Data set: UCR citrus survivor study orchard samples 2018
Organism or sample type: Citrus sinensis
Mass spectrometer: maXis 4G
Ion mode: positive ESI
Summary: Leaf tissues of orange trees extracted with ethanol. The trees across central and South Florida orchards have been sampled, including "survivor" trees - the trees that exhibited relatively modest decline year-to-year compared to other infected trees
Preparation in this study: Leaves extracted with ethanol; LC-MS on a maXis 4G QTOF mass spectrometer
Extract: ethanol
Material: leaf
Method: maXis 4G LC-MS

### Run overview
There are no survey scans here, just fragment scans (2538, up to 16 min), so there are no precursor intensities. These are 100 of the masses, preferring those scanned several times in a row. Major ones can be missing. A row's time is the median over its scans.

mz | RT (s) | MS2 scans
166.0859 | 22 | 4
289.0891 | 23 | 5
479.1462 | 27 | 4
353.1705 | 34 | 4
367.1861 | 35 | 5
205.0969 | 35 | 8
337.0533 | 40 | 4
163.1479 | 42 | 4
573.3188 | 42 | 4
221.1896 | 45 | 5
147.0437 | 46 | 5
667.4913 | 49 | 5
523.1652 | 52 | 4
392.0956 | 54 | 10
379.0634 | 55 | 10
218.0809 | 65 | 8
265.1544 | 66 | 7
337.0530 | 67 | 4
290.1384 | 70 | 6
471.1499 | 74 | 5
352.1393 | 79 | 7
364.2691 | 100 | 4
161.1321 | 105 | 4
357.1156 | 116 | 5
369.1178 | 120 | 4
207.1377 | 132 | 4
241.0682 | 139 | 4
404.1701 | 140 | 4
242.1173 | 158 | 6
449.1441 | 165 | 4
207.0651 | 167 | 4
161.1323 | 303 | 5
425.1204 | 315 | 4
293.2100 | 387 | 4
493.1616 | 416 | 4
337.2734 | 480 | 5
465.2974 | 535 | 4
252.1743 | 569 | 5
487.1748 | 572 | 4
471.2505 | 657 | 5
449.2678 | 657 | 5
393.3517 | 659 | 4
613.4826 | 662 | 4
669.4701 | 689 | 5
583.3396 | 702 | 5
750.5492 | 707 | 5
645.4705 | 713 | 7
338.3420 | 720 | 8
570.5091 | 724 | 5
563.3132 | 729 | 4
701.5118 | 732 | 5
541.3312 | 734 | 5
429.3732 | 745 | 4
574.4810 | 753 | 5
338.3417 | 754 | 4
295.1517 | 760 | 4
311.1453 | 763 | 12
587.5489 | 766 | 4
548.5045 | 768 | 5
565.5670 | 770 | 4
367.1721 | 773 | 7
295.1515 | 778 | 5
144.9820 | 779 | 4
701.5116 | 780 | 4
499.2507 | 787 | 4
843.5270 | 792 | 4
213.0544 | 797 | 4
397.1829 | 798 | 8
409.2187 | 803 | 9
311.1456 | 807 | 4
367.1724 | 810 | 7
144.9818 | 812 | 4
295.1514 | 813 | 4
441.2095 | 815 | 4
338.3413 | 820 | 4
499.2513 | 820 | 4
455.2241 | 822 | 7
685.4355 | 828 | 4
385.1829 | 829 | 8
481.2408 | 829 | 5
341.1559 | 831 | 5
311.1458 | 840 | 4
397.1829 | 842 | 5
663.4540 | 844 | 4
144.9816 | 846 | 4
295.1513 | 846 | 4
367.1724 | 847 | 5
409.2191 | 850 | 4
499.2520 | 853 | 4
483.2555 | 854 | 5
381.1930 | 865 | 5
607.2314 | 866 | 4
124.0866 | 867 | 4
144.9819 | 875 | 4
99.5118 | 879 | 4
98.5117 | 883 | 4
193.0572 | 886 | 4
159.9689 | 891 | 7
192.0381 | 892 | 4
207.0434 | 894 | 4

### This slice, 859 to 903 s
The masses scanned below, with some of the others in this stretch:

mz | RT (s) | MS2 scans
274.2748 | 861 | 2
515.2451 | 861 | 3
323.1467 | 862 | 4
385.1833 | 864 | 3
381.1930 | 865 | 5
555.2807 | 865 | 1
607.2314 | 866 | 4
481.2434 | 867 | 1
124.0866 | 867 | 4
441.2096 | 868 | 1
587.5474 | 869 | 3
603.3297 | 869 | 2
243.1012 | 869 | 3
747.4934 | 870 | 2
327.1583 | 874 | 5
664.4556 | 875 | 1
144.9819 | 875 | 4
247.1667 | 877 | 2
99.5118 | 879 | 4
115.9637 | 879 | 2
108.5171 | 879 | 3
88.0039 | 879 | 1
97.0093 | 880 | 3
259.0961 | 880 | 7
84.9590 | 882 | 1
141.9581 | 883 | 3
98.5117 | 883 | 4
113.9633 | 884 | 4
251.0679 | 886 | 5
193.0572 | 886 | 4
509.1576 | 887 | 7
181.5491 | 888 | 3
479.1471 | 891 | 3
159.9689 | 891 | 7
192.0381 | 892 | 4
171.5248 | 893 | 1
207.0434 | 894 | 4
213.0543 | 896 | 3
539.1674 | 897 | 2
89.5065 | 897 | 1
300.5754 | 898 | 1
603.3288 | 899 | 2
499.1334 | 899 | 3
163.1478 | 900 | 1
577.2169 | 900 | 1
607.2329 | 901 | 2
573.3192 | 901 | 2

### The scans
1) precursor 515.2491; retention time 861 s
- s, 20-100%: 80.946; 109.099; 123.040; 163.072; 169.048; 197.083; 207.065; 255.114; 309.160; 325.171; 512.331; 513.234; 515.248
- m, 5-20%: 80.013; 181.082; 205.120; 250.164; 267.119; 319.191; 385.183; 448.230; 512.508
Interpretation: By mass alone: 80.013 C4H2NO+. No confident formula. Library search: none.

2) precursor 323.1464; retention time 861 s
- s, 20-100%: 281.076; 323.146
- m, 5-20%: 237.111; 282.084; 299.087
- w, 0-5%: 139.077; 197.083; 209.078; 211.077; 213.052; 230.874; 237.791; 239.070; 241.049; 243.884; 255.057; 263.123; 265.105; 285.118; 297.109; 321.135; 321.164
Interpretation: Best ion formula, uncertain: C15H24NaO6+. A better scan would help confirm this.

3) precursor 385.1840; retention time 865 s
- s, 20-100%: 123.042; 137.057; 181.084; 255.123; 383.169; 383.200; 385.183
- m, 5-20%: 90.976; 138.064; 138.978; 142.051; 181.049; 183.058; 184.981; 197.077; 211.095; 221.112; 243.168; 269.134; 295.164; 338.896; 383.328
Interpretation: Best ion formula, uncertain: C19H29O8+. Some main peaks are unassigned, so the spectrum may be mixed.

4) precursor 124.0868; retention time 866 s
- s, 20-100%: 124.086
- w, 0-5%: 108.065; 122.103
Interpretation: Best ion formula, uncertain: C6H10N3+. A better scan would help confirm this.

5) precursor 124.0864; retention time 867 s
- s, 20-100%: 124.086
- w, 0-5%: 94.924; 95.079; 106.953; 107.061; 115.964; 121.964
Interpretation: Best ion formula, uncertain: C6H10N3+. A better scan would help confirm this.

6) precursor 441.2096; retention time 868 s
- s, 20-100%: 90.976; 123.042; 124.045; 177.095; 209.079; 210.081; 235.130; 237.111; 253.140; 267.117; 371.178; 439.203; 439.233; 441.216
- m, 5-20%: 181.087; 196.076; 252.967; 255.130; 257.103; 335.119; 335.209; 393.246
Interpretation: No confident formula. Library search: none.

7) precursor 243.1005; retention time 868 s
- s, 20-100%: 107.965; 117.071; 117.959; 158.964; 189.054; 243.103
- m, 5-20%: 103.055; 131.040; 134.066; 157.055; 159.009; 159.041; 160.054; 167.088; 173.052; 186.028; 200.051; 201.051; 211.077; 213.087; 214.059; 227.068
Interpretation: No confident formula. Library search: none.

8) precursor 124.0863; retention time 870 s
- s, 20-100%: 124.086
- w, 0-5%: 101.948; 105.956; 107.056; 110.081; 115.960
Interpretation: Best ion formula, uncertain: C6H10N3+. A better scan would help confirm this.

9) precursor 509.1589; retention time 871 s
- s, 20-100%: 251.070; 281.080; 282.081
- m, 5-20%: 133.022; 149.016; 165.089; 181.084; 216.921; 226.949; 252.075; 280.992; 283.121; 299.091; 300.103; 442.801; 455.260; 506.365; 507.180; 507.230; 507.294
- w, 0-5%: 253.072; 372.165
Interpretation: Best ion formula, uncertain: C31H25O7+.
Assigned peaks: m/z 181.084 C10H13O3+; m/z 251.070 C16H11O3+; m/z 281.080 C17H13O4+; m/z 299.091 C17H15O5+

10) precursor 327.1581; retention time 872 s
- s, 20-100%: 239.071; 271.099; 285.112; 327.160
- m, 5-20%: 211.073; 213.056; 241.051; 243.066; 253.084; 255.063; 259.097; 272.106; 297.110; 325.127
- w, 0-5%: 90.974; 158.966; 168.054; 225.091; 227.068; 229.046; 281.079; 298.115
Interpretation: The ion is C20H23O4+. A better scan would help confirm this.

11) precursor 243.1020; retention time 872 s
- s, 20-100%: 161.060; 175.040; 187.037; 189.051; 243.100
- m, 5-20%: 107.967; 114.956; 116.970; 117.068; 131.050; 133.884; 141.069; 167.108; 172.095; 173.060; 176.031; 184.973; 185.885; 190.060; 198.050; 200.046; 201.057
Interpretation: Best ion formula, uncertain: C15H15O3+.

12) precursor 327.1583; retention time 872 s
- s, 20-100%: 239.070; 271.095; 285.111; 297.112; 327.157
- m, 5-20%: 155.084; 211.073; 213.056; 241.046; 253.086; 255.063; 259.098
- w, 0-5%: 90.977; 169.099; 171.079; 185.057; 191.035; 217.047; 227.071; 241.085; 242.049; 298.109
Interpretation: The ion is C20H23O4+. A better scan would help confirm this.
Structure candidates for C20H22O4 [M+H]+, most likely first: Dentatin, C=CC(C)(C)c1c2c(c(OC)c3ccc(=O)oc13)C=CC(C)(C)O2 (20%); Dehydrodieugenol, C=CCc1cc(OC)c(O)c(-c2cc(CC=C)cc(OC)c2O)c1 (11%); CC=CCc1c(C=Cc2ccc(O)c(OC)c2)cc(O)cc1OC (7%); COc1cc(C=Cc2cc(O)c(CC=C(C)C)c(O)c2)ccc1O (6%); not listed (56%)
Assigned peaks: m/z 171.079 C12H11O+; m/z 239.070 C15H11O3+; m/z 241.085 C15H13O3+; m/z 271.095 C16H15O4+; m/z 285.111 C17H17O4+; m/z 297.112 C18H17O4+; m/z 327.157 precursor

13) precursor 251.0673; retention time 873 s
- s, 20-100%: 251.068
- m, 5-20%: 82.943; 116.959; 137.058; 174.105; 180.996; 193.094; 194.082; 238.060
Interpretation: Best ion formula, uncertain: C14H12NaO3+. Another ion of the same compound would help confirm this.

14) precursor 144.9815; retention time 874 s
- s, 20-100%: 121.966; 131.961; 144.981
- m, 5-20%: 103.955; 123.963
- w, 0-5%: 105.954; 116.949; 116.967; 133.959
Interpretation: Likely inorganic or metal-containing ion.

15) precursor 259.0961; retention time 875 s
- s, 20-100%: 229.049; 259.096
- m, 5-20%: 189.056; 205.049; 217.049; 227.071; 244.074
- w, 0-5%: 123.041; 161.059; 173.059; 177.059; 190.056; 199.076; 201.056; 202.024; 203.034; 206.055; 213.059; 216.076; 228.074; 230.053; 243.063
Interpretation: [M+H]+ of C15H14O4; a weak lead is Xanthoxyletin, COc1c2c(cc3oc(=O)ccc13)OC(C)(C)C=C2 or something close to it. A better scan would help confirm this.
Structure candidates for C15H14O4 [M+H]+, most likely first: 5-Methoxyseselin, COc1cc2c(c3oc(=O)ccc13)C=CC(C)(C)O2 (9%); Xanthoxyletin, COc1c2c(cc3oc(=O)ccc13)OC(C)(C)C=C2 (9%); 4-methoxy-8,8-dimethylpyrano[2,3-f]chromen-2-one, COc1cc(=O)oc2c3c(ccc12)OC(C)(C)C=C3 (8%); Alloxanthoxyletin, COc1cc2oc(=O)ccc2c2c1C=CC(C)(C)O2 (7%); not listed (67%)
Assigned peaks: m/z 161.059 C10H9O2+; m/z 173.059 C11H9O2+; m/z 205.049 C11H9O4+; m/z 217.049 C12H9O4+; m/z 229.049 C13H9O4+; m/z 243.063 C14H11O4+; m/z 259.096 precursor

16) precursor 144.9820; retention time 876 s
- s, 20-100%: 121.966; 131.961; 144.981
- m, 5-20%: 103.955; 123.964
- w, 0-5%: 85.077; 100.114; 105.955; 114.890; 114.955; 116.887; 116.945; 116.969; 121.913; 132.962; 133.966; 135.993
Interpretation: Likely inorganic or metal-containing ion.

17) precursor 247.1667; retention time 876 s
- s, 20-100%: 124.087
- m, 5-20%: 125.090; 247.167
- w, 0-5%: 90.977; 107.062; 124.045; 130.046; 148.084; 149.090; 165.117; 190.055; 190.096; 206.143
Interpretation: The ion is C12H19N6+. A better scan would help confirm this.
Assigned peaks: m/z 124.087 C6H10N3+; m/z 247.167 precursor

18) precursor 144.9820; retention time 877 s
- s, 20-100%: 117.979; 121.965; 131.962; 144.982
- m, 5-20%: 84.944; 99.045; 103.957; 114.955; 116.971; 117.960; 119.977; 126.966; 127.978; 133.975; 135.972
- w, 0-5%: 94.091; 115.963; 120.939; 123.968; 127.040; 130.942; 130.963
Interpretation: Likely inorganic or metal-containing ion. A better scan would help confirm this.

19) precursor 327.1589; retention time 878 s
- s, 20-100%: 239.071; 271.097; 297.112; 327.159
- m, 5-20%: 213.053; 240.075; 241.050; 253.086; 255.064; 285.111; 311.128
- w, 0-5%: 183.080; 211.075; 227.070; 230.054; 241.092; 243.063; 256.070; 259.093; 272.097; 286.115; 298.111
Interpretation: The ion is C20H23O4+. A better scan would help confirm this.

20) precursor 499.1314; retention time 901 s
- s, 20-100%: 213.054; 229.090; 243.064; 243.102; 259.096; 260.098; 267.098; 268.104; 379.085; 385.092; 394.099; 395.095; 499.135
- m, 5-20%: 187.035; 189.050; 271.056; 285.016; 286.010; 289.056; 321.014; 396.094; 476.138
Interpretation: Candidate ion formulas, none certain: C22H24N2NaO10+ 0.32. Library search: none.

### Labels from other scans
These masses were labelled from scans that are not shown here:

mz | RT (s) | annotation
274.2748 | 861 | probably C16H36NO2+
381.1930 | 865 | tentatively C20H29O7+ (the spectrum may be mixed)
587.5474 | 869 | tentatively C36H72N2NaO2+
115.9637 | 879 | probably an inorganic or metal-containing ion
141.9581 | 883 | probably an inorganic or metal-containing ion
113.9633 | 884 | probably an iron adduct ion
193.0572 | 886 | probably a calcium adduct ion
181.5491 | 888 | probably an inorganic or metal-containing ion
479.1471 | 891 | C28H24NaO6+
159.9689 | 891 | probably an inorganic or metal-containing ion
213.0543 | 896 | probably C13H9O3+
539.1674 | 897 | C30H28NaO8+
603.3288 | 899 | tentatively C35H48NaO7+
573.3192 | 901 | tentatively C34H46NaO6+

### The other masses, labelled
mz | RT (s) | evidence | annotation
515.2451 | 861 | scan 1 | no label
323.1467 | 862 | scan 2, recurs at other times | tentatively C15H24NaO6+ (perhaps background, or a peak's tail)
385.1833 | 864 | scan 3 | tentatively C19H29O8+ (the spectrum may be mixed)
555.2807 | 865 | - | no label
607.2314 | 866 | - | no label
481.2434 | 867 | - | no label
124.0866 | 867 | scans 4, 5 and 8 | tentatively C6H10N3+
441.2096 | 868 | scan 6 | no label
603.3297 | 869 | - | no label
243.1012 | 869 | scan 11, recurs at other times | tentatively C15H15O3+ (perhaps background, or a peak's tail)
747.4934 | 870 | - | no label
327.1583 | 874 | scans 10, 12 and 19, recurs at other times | probably C20H23O4+ (perhaps background, or a peak's tail)
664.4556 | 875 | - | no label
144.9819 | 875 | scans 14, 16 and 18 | probably an inorganic or metal-containing ion
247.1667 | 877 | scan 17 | probably C12H19N6+
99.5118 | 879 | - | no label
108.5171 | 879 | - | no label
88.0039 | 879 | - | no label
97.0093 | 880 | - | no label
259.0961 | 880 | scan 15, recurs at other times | tentatively Xanthoxyletin or an isomer, C15H14O4 [M+H]+ (perhaps background, or a peak's tail)
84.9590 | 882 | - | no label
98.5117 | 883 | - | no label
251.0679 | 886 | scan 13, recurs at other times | tentatively C14H12NaO3+ (perhaps background, or a peak's tail)
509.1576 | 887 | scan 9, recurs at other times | tentatively C31H25O7+ (perhaps background, or a peak's tail)
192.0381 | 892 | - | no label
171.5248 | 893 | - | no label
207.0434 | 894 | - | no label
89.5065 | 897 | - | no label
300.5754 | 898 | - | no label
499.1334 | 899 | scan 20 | no label
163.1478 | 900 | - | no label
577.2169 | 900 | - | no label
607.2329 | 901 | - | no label